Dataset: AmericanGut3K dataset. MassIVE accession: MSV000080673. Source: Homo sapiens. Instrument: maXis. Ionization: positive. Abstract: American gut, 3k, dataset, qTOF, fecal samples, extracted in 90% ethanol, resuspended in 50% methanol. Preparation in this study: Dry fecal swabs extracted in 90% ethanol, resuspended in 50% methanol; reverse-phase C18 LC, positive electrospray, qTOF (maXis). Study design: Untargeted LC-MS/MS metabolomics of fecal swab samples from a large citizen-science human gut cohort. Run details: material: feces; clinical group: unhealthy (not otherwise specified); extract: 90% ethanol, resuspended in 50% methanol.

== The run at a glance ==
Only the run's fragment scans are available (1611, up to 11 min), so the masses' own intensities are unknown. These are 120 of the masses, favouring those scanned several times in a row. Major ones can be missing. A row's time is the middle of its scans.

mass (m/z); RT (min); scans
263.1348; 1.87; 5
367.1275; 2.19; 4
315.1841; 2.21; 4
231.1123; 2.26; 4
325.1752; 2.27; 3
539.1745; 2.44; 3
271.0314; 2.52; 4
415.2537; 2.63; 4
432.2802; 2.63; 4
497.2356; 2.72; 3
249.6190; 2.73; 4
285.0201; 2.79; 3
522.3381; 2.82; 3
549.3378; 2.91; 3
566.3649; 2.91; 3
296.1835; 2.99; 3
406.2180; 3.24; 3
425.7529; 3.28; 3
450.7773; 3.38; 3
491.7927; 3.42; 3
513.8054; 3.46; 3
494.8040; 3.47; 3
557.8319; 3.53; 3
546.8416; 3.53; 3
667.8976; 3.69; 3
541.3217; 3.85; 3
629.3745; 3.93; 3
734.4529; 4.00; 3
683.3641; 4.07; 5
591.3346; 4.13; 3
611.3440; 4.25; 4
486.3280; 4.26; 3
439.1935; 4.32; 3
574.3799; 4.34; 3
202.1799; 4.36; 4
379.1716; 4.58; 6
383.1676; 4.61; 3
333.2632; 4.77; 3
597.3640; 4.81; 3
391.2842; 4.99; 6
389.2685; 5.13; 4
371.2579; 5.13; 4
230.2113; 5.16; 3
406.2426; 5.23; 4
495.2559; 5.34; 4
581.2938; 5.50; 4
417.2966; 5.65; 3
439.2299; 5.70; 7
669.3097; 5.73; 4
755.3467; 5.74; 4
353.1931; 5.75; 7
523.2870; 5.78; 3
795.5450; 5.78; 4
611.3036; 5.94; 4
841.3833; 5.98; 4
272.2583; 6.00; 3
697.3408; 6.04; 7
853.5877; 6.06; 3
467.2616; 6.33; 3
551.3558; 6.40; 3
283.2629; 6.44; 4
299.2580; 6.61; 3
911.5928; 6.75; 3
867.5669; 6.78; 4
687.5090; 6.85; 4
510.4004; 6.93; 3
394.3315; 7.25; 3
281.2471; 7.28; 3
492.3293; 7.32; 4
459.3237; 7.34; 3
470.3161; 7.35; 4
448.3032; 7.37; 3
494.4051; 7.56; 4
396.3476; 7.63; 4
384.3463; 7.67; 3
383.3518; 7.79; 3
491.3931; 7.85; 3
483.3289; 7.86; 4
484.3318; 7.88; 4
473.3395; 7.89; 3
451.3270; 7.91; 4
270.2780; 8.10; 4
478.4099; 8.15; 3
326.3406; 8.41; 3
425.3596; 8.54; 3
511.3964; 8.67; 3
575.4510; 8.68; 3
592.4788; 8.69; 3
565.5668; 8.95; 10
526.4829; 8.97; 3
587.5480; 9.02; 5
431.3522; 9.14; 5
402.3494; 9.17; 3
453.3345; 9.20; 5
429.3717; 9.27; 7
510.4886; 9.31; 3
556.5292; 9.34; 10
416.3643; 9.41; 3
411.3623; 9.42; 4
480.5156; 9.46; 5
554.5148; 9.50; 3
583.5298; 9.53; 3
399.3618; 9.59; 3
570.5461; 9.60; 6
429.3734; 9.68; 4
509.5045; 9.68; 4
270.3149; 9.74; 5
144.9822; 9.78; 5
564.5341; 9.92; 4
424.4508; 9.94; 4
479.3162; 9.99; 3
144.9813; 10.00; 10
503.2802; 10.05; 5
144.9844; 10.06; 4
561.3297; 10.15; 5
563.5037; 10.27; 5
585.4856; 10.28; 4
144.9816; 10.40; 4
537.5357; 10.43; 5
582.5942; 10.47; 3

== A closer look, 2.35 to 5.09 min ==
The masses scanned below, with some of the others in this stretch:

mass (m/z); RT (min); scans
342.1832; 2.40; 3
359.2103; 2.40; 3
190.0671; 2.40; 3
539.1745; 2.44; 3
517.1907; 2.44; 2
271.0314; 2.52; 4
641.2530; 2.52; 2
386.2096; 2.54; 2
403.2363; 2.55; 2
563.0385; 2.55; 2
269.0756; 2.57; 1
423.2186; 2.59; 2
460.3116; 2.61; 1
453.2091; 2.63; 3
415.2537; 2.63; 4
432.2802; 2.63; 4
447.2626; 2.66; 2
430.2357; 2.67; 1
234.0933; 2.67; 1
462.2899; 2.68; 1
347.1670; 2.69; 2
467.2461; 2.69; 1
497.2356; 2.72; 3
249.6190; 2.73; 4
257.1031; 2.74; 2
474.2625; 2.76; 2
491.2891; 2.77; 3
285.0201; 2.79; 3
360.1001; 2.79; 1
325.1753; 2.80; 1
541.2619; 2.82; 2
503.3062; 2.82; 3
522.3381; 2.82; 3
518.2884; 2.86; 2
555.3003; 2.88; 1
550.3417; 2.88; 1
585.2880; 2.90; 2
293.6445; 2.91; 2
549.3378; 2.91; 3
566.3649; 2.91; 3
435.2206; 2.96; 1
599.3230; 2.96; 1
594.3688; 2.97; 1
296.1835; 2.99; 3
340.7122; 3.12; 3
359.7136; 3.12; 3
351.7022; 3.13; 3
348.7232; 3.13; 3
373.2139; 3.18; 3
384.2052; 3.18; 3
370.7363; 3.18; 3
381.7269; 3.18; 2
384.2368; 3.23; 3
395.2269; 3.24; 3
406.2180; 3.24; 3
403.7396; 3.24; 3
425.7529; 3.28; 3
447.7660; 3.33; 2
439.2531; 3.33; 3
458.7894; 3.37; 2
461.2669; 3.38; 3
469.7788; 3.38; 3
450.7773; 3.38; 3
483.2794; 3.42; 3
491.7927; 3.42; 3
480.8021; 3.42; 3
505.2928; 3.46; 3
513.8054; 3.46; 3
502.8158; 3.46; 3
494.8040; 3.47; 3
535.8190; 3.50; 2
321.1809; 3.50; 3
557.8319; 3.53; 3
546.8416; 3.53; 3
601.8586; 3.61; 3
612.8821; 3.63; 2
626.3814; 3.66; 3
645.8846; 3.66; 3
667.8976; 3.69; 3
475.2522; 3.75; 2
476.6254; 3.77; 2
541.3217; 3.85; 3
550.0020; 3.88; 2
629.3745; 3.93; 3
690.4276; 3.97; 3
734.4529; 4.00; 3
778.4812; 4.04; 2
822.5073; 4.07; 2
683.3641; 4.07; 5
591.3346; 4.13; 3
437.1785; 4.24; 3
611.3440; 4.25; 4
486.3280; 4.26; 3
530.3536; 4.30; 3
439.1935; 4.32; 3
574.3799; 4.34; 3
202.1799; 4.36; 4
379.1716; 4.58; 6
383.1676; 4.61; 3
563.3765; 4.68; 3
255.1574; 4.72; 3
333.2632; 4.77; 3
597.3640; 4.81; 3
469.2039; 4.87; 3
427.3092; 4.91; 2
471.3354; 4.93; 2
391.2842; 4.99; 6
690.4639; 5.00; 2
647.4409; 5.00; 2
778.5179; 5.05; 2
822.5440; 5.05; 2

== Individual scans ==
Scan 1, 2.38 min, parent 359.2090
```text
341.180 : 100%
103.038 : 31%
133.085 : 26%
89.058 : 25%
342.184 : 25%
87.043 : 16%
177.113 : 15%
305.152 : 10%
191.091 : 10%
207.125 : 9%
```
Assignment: Reads as magnesium adduct ion (MgC17H35O4S+). Estimated probability 0.81.

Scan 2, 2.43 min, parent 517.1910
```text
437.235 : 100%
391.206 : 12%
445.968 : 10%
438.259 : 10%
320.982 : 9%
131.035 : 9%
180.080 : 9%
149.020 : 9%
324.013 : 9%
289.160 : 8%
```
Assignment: Tentative composition C18H38NaO13S+. Another ion of the same compound would help confirm this. Estimated probability 0.58.
Annotated peaks: 437.235: C18H38NaO10+ (SO3 lost); 131.035: C5H7O4+

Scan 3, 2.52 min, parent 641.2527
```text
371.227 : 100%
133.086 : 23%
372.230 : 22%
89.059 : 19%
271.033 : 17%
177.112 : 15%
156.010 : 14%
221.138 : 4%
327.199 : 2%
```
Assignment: Fragments with one fitting formula: 133.086 C6H13O3+, 89.059 C4H9O2+. Formula: undetermined. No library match.

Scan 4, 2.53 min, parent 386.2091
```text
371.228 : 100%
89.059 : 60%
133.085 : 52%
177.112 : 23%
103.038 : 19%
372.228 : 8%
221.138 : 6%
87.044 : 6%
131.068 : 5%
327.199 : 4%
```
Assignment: Reads as magnesium adduct ion (MgC13H34N2O9+). Estimated probability 0.74.

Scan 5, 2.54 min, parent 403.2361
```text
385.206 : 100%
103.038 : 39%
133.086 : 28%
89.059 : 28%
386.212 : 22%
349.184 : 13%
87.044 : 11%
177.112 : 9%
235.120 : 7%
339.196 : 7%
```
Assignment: Reads as magnesium adduct ion (MgC14H36N4O6Na+). Estimated probability 0.73.

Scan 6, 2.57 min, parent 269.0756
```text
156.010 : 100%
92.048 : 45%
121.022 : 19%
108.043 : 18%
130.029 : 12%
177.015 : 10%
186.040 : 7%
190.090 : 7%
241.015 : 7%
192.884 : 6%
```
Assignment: Tentative composition C12H14FN2O2S+. Estimated probability 0.55. Likely class: Benzene and substituted derivatives.
Annotated peaks: 156.010: C6H6NO2S+ (C6H8FN lost); 121.022: C3H6FN2S+ (C9H8O2 lost); 108.043: C6H6NO+ (C6H8FNOS lost)

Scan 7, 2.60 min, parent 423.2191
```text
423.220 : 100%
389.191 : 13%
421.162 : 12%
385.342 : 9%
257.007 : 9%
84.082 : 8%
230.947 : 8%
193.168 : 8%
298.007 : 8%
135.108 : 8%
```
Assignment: Tentative composition C26H32ClN2O+. A better scan would help confirm this.

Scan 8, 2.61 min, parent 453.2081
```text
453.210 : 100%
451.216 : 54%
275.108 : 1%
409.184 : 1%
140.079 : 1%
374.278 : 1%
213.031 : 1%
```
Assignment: Tentative composition C18H38KO10+. Another ion of the same compound would help confirm this.

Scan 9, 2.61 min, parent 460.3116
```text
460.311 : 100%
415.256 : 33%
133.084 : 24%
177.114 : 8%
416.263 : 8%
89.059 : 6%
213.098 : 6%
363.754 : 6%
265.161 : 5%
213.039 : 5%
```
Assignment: Tentative composition C20H46NO10+. A better scan would help confirm this.

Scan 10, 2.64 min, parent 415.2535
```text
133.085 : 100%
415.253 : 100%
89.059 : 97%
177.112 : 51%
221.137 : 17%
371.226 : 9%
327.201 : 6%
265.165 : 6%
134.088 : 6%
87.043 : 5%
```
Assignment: Nonaethylene glycol, C18H38O10, [M+H]+, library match (level 2). SMILES OCCOCCOCCOCCOCCOCCOCCOCCOCCO. (Organooxygen compounds).
Annotated peaks: 415.253: precursor; 371.226: C16H35O9+ (C2H4O lost); 327.201: C14H31O8+ (C4H8O2 lost); 265.165: C12H25O6+ (C6H14O4 lost); 221.137: C10H21O5+ (C8H18O5 lost); 177.112: C8H17O4+; 133.085: C6H13O3+; 89.059: C4H9O2+; 87.043: C4H7O2+

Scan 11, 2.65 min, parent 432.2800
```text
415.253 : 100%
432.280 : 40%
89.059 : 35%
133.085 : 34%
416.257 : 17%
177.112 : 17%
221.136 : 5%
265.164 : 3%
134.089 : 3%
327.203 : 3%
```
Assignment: Appears at about the same time as scan 10, and together they fit one molecule, C18H38O10, as [M+H]+ there and [M+NH4]+ here. Likely Nonaethylene glycol, OCCOCCOCCOCCOCCOCCOCCOCCOCCO (C18H38O10, [M+NH4]+). Estimated probability 0.87.
Structure candidates for C18H38O10 [M+NH4]+, most likely first: Nonaethylene glycol, OCCOCCOCCOCCOCCOCCOCCOCCOCCO 87%; not listed 13%
Annotated peaks: 432.280: precursor; 415.253: C18H39O10+ (NH3 lost); 177.112: C8H17O4+; 133.085: C6H13O3+; 89.059: C4H9O2+

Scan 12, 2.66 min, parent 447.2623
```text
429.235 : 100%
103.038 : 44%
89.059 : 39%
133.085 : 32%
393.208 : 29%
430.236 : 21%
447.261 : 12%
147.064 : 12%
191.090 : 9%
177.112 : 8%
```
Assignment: Fragments with one fitting formula: 103.038 C4H7O3+, 89.059 C4H9O2+. Formula: undetermined. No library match.

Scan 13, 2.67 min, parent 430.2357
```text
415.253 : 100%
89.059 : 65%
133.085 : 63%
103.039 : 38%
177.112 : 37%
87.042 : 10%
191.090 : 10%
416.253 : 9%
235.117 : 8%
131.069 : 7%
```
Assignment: Fragments with one fitting formula: 103.039 C4H7O3+, 89.059 C4H9O2+. Formula: undetermined. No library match.

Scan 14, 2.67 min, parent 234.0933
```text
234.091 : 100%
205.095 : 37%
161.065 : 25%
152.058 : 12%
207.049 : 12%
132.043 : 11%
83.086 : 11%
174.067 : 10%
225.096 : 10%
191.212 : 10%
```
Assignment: Fragments with one fitting formula: 83.086 C6H11+. Formula: undetermined. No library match.

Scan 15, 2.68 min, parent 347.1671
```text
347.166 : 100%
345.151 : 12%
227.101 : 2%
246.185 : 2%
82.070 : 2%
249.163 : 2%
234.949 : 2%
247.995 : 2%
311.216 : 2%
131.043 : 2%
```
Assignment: Tentative composition C14H28NaO8+. Another ion of the same compound would help confirm this.

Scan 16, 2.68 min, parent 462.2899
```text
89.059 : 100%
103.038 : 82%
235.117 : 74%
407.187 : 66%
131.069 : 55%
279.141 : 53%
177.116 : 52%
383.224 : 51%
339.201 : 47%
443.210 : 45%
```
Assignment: Fragments with one fitting formula: 89.059 C4H9O2+. Formula: undetermined. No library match.

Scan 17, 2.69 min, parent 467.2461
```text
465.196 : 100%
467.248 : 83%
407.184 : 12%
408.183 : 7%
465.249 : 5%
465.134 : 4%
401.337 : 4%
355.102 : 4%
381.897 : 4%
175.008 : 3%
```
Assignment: Tentative composition C19H40NaO11+. Another ion of the same compound would help confirm this.

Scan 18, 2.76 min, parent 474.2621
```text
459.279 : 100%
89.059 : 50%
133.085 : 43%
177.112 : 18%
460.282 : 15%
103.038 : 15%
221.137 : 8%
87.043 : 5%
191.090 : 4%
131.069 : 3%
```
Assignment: Fragments with one fitting formula: 103.038 C4H7O3+, 89.059 C4H9O2+, 87.043 C4H7O2+. Formula: undetermined. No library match.

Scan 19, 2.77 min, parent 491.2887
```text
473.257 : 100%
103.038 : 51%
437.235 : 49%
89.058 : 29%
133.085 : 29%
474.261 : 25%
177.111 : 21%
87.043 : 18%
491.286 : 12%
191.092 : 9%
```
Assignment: Tentative composition C28H44O5P+. The call may need more than this one scan.

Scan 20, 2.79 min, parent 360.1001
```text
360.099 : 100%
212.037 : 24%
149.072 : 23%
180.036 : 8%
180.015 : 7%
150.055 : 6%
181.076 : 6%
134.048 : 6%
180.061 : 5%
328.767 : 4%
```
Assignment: [M+H]+ of C17H17N3O4S; best candidate, uncertain: Omeprazole sulfide 5-carboxylic acid, COc1ccc2nc(SCc3ncc(C(=O)O)c(OC)c3C)[nH]c2c1. Estimated probability 0.52. Likely class: Benzimidazoles.
Structure candidates for C17H17N3O4S [M+H]+, most likely first: Omeprazole sulfide 5-carboxylic acid, COc1ccc2nc(SCc3ncc(C(=O)O)c(OC)c3C)[nH]c2c1 52%; COC(=O)c1c[nH]c(CSc2nc3ccc(OC)cc3[nH]2)c(C)c1=O (in silico) 6%; not listed 42%
Annotated peaks: 360.099: precursor; 212.037: C9H10NO3S+ (C8H8N2O lost); 181.076: C12H9N2+ (C5H9NO4S lost); 180.036: C8H8N2OS+•; 150.055: C8H8NO2+; 149.072: C8H9N2O+; 134.048: C7H6N2O+•

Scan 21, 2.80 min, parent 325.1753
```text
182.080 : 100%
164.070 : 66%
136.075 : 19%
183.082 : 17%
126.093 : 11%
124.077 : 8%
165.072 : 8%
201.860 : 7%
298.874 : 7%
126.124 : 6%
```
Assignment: Composition C16H25N2O5+; not identified further. A better scan would help confirm this. Estimated probability 0.92.
Annotated peaks: 182.080: C9H12NO3+ (C7H13NO2 lost); 164.070: C9H10NO2+ (C7H15NO3 lost); 136.075: C8H10NO+ (C8H15NO4 lost)

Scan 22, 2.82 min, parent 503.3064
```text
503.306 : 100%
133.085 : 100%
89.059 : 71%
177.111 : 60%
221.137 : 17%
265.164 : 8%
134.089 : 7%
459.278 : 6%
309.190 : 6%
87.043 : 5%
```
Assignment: C22H46O12, seen as [M+H]+. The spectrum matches undecaethylene glycol, OCCOCCOCCOCCOCCOCCOCCOCCOCCOCCOCCO (MSI level 2). Belongs to Organic oxygen compounds > Organooxygen compounds.
Annotated peaks: 503.306: precursor; 265.164: C12H25O6+; 221.137: C10H21O5+; 177.111: C8H17O4+; 133.085: C6H13O3+; 89.059: C4H9O2+; 87.043: C4H7O2+

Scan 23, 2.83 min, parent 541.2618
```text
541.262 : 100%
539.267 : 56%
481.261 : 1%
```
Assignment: Comes out with scan 22, and the two masses fit one molecule, C22H46O12, as [M+H]+ there and [M+K]+ here. The ion is then C22H46KO12+.

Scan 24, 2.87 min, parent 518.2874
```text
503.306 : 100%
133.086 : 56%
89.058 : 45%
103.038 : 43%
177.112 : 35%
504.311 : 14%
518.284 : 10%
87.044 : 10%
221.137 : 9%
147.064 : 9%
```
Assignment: Fragments with one fitting formula: 103.038 C4H7O3+, 87.044 C4H7O2+. Formula: undetermined. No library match.

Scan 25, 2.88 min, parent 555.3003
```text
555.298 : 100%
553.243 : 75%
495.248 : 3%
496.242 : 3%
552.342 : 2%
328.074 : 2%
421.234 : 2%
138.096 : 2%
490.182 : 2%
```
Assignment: Tentative composition C23H48NaO13+. Another ion of the same compound would help confirm this.

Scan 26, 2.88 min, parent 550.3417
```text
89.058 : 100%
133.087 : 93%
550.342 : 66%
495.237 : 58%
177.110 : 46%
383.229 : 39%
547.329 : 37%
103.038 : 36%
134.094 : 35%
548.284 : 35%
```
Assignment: Composition C23H52NO13+; not identified further. A better scan would help confirm this. Much of the strong signal is not assigned to this ion.

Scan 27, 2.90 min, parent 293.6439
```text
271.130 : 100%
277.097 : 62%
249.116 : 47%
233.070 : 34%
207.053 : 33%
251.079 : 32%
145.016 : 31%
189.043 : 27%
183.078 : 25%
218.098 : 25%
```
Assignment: Formula: undetermined. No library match.

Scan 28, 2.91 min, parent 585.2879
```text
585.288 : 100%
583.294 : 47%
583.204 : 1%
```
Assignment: Tentative composition C24H50KO13+. A better scan would help confirm this.

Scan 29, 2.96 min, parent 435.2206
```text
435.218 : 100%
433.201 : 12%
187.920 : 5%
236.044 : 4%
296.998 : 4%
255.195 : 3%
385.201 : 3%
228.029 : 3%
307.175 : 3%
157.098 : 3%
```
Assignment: Tentative composition C18H36NaO10+. Another ion of the same compound would help confirm this.

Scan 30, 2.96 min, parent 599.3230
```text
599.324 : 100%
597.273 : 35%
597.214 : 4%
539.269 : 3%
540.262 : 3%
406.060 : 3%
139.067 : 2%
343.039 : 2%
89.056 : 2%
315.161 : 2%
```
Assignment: Tentative composition C25H52NaO14+. Another ion of the same compound would help confirm this.

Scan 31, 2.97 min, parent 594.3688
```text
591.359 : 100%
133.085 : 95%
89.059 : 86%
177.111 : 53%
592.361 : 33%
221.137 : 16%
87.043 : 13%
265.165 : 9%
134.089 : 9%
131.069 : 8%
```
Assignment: Ion C25H56NO14+, likely [M+NH4]+ of C25H52O14; structure open. Estimated probability 0.89. Likely class: Organooxygen compounds.
Structure candidates for C25H52O14 [M+NH4]+, most likely first: OCCOCCOCCOCCOCCOCCOCCOCCOCCOCCOCCOCCOCO (in silico) 8%; OCCOCCOCCOCCOCCOCCOCCOCCOCCOCCOCCOCC(O)CO (in silico) 5%; not listed 87%
Annotated peaks: 265.165: C12H25O6+; 221.137: C10H21O5+; 177.111: C8H17O4+; 133.085: C6H13O3+; 131.069: C6H11O3+; 89.059: C4H9O2+; 87.043: C4H7O2+

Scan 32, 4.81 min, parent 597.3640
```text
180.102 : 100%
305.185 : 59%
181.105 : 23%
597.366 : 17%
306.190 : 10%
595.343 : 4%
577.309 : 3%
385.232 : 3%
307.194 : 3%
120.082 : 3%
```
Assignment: Likely Stercobilinogen, CCC1C(=O)NC(Cc2[nH]c(Cc3[nH]c(CC4NC(=O)C(C)C4CC)c(C)c3CCC(=O)O)c(CCC(=O)O)c2C)C1C (C33H48N4O6, [M+H]+). Estimated probability 0.70. Likely class: Tetrapyrroles and derivatives.
Structure candidates for C33H48N4O6 [M+H]+, most likely first: Stercobilinogen, CCC1C(=O)NC(Cc2[nH]c(Cc3[nH]c(CC4NC(=O)C(C)C4CC)c(C)c3CCC(=O)O)c(CCC(=O)O)c2C)C1C 70%; not listed 30%
Annotated peaks: 597.366: precursor; 305.185: C17H25N2O3+; 180.102: C10H14NO2+

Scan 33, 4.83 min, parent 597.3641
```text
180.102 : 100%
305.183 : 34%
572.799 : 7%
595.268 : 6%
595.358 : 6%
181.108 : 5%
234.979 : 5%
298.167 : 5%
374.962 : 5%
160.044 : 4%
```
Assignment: Likely Stercobilinogen, CCC1C(=O)NC(Cc2[nH]c(Cc3[nH]c(CC4NC(=O)C(C)C4CC)c(C)c3CCC(=O)O)c(CCC(=O)O)c2C)C1C (C33H48N4O6, [M+H]+). Estimated probability 0.72.
Structure candidates for C33H48N4O6 [M+H]+, most likely first: Stercobilinogen, CCC1C(=O)NC(Cc2[nH]c(Cc3[nH]c(CC4NC(=O)C(C)C4CC)c(C)c3CCC(=O)O)c(CCC(=O)O)c2C)C1C 72%; not listed 28%
Annotated peaks: 180.102: C10H14NO2+

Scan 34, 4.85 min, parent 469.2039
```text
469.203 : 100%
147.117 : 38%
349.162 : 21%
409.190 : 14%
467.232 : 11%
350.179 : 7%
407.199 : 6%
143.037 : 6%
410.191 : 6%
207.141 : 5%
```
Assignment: Tentative composition C21H34NaO10+.

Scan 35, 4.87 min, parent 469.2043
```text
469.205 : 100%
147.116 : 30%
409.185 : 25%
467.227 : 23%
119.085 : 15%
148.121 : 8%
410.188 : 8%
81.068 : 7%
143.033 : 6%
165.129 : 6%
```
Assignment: Fragments with one fitting formula: 147.116 C11H15+, 119.085 C9H11+. Formula: undetermined. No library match.

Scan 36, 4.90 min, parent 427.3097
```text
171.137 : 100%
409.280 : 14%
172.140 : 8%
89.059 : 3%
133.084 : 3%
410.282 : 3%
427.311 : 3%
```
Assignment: Formula candidates: C22H43N4O2S+, score 0.34. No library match.

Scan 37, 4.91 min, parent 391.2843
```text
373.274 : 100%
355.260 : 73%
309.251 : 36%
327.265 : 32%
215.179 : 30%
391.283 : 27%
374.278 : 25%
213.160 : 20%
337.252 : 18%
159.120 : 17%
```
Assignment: Composition C24H39O4+; not identified further. A better scan would help confirm this.

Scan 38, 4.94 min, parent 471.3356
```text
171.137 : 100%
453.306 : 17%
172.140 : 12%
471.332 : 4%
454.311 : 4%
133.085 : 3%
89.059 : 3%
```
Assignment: Formula candidates: C27H43N4O3+, score 0.12. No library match.

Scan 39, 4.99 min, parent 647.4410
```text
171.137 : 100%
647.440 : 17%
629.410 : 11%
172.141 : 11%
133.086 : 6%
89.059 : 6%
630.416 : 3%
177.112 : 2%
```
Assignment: Fragments with one fitting formula: 133.086 C6H13O3+, 89.059 C4H9O2+. Formula: undetermined. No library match.

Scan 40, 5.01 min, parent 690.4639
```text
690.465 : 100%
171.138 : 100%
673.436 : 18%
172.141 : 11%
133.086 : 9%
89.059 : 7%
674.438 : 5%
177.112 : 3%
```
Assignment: Likely CCCCCCCC(=O)OCCOCCOCCOCCOCCOCCOCCOCCOCCOCCOCCOCCO (C32H64O14, [M+NH4]+). Estimated probability 0.78. Likely class: Fatty Acyls.
Structure candidates for C32H64O14 [M+NH4]+, most likely first: CCCCCCCC(=O)OCCOCCOCCOCCOCCOCCOCCOCCOCCOCCOCCOCCO 78%; not listed 22%
Annotated peaks: 690.465: precursor; 673.436: C32H65O14+ (NH3 lost); 171.138: C10H19O2+; 133.086: C6H13O3+; 89.059: C4H9O2+

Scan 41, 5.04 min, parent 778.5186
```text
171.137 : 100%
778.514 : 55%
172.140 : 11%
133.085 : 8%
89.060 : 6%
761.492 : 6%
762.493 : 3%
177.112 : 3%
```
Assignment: Likely CCCCCCCC(=O)OCCOCCOCCOCCOCCOCCOCCOCCOCCOCCOCCOCCOCCOCCO (C36H72O16, [M+NH4]+). Estimated probability 0.72.
Structure candidates for C36H72O16 [M+NH4]+, most likely first: CCCCCCCC(=O)OCCOCCOCCOCCOCCOCCOCCOCCOCCOCCOCCOCCOCCOCCO 72%; CCCCC(CC)C(=O)OCCOCCOCCOCCOCCOCCOCCOCCOCCOCCOCCOCCOCCOCCO 4%; not listed 24%
Annotated peaks: 778.514: precursor; 761.492: C36H73O16+ (NH3 lost); 171.137: C10H19O2+; 133.085: C6H13O3+; 89.060: C4H9O2+

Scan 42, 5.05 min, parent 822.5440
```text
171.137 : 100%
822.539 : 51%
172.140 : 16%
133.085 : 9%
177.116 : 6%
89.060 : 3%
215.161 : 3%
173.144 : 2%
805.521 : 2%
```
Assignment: Tentative composition C38H80NO17+. Another ion of the same compound would help confirm this. Estimated probability 0.67.
Annotated peaks: 822.539: precursor; 171.137: C10H19O2+; 133.085: C6H13O3+

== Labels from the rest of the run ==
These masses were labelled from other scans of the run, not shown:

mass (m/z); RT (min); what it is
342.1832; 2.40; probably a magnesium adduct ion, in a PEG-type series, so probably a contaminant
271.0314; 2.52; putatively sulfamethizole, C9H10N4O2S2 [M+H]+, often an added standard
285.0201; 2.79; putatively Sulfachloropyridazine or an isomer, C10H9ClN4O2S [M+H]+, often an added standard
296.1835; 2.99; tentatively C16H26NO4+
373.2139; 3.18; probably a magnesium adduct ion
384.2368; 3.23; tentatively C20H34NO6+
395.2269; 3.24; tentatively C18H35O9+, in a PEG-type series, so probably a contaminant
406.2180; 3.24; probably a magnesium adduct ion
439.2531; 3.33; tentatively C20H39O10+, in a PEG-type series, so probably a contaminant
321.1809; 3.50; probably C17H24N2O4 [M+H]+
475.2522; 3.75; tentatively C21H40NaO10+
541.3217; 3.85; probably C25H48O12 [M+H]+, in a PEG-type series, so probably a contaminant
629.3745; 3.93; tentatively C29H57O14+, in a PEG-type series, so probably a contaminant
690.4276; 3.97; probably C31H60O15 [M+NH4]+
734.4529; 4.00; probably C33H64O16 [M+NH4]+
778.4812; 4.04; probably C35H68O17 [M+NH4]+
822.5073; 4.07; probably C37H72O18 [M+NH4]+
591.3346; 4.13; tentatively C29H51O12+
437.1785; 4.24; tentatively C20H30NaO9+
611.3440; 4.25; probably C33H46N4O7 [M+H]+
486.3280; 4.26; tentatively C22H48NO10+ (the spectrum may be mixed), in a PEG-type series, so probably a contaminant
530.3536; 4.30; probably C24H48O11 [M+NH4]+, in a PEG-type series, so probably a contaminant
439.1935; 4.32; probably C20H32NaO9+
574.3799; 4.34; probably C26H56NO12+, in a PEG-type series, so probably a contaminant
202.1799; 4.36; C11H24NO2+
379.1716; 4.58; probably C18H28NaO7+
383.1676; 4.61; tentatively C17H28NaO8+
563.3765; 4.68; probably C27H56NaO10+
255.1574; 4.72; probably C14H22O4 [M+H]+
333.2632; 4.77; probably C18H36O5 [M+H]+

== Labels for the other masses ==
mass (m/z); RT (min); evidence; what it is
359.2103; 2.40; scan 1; probably a magnesium adduct ion, in a PEG-type series, so probably a contaminant
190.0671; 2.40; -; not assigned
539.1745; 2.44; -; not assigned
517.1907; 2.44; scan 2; tentatively C18H38NaO13S+
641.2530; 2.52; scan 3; not assigned
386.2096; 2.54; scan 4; probably a magnesium adduct ion, in a PEG-type series, so probably a contaminant
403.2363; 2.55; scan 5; probably a magnesium adduct ion, in a PEG-type series, so probably a contaminant
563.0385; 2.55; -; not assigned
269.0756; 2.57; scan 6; tentatively C12H14FN2O2S+
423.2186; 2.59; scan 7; tentatively C26H32ClN2O+
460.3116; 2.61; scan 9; tentatively C20H46NO10+
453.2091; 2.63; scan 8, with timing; probably [M+K]+ of the molecule that gives 415.2537 (putatively Nonaethylene glycol), usually a lab contaminant
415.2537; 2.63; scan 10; putatively Nonaethylene glycol, C18H38O10 [M+H]+, usually a lab contaminant
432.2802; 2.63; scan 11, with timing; probably [M+NH4]+ of the molecule that gives 415.2537 (putatively Nonaethylene glycol), usually a lab contaminant
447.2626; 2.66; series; probably an ethoxylated polymer, one of a series 44.026 Da apart in neutral mass
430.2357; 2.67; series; probably an ethoxylated polymer, one of a series 44.026 Da apart in neutral mass
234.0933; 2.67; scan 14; not assigned
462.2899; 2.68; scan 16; not assigned
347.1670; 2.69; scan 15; tentatively C14H28NaO8+
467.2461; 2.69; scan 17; tentatively C19H40NaO11+, in a PEG-type series, so probably a contaminant
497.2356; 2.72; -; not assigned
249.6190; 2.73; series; probably an ethoxylated polymer, one of a series 44.026 Da apart in neutral mass
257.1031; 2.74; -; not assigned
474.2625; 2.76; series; probably an ethoxylated polymer, one of a series 44.026 Da apart in neutral mass
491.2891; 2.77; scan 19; tentatively C28H44O5P+, in a PEG-type series, so probably a contaminant
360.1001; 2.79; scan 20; tentatively Omeprazole sulfide 5-carboxylic acid, C17H17N3O4S [M+H]+
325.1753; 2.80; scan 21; probably C16H25N2O5+
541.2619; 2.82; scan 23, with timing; probably [M+K]+ of the molecule that gives 503.3062 (putatively undecaethylene glycol), usually a lab contaminant
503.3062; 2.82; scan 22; putatively undecaethylene glycol, C22H46O12 [M+H]+, usually a lab contaminant
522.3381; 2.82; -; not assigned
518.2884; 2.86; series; probably an ethoxylated polymer, one of a series 44.026 Da apart in neutral mass
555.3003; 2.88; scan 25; tentatively C23H48NaO13+, in a PEG-type series, so probably a contaminant
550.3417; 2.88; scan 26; probably C23H52NO13+ (the spectrum may be mixed)
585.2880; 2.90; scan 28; tentatively C24H50KO13+
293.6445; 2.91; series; probably an ethoxylated polymer, one of a series 44.026 Da apart in neutral mass
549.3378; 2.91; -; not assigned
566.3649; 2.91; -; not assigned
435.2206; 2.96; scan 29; tentatively C18H36NaO10+
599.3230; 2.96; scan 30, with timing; probably [M+Na]+ of the molecule that gives 594.3688 (C25H52O14)
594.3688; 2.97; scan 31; probably C25H52O14 [M+NH4]+
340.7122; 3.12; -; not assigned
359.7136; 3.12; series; probably an ethoxylated polymer, one of a series 44.026 Da apart in neutral mass
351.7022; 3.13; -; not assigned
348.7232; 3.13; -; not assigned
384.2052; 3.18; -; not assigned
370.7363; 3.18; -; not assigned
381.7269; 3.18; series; probably an ethoxylated polymer, one of a series 44.026 Da apart in neutral mass
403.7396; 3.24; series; probably an ethoxylated polymer, one of a series 44.026 Da apart in neutral mass
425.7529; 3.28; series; probably an ethoxylated polymer, one of a series 44.026 Da apart in neutral mass
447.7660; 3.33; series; probably an ethoxylated polymer, one of a series 44.026 Da apart in neutral mass
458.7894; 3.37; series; probably an ethoxylated polymer, one of a series 44.026 Da apart in neutral mass
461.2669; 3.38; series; probably an ethoxylated polymer, one of a series 44.026 Da apart in neutral mass
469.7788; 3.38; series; probably an ethoxylated polymer, one of a series 44.026 Da apart in neutral mass
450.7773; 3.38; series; probably an ethoxylated polymer, one of a series 44.026 Da apart in neutral mass
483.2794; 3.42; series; probably an ethoxylated polymer, one of a series 44.026 Da apart in neutral mass
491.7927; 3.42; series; probably an ethoxylated polymer, one of a series 44.026 Da apart in neutral mass
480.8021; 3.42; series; probably an ethoxylated polymer, one of a series 44.026 Da apart in neutral mass
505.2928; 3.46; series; probably an ethoxylated polymer, one of a series 44.026 Da apart in neutral mass
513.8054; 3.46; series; probably an ethoxylated polymer, one of a series 44.026 Da apart in neutral mass
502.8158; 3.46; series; probably an ethoxylated polymer, one of a series 44.026 Da apart in neutral mass
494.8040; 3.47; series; probably an ethoxylated polymer, one of a series 44.026 Da apart in neutral mass
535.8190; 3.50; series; probably an ethoxylated polymer, one of a series 44.026 Da apart in neutral mass
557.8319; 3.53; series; probably an ethoxylated polymer, one of a series 44.026 Da apart in neutral mass
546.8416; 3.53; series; probably an ethoxylated polymer, one of a series 44.026 Da apart in neutral mass
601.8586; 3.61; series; probably an ethoxylated polymer, one of a series 44.026 Da apart in neutral mass
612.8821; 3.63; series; probably an ethoxylated polymer, one of a series 44.026 Da apart in neutral mass
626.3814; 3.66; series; probably an ethoxylated polymer, one of a series 44.026 Da apart in neutral mass
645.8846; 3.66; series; probably an ethoxylated polymer, one of a series 44.026 Da apart in neutral mass
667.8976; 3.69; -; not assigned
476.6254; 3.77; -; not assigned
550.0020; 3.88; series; probably an ethoxylated polymer, one of a series 44.026 Da apart in neutral mass
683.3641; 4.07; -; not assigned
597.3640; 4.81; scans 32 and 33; likely Stercobilinogen, C33H48N4O6 [M+H]+
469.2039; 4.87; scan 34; tentatively C21H34NaO10+
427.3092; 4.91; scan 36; not assigned
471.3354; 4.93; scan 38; not assigned
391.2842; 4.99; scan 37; probably C24H39O4+
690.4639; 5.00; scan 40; likely CCCCCCCC(=O)OCCOCCOCCOCCOCCOCCOCCOCCOCCOCCOCCOCCO, C32H64O14 [M+NH4]+, usually a lab contaminant
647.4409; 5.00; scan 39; not assigned
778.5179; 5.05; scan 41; likely CCCCCCCC(=O)OCCOCCOCCOCCOCCOCCOCCOCCOCCOCCOCCOCCOCCOCCO, C36H72O16 [M+NH4]+, usually a lab contaminant
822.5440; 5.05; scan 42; tentatively C38H80NO17+

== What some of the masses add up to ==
- At 2.63 min, 3 masses probably come from one molecule, putatively Nonaethylene glycol (C18H38O10), usually a lab contaminant: 415.2537 [M+H]+, 432.2802 [M+NH4]+ and 453.2091 [M+K]+.
- At 2.82 min, 2 masses probably come from one molecule, putatively undecaethylene glycol (C22H46O12), usually a lab contaminant: 503.3062 [M+H]+ and 541.2619 [M+K]+.
- At 2.97 min, 2 masses probably come from one molecule, C25H52O14: 594.3688 [M+NH4]+ and 599.3230 [M+Na]+.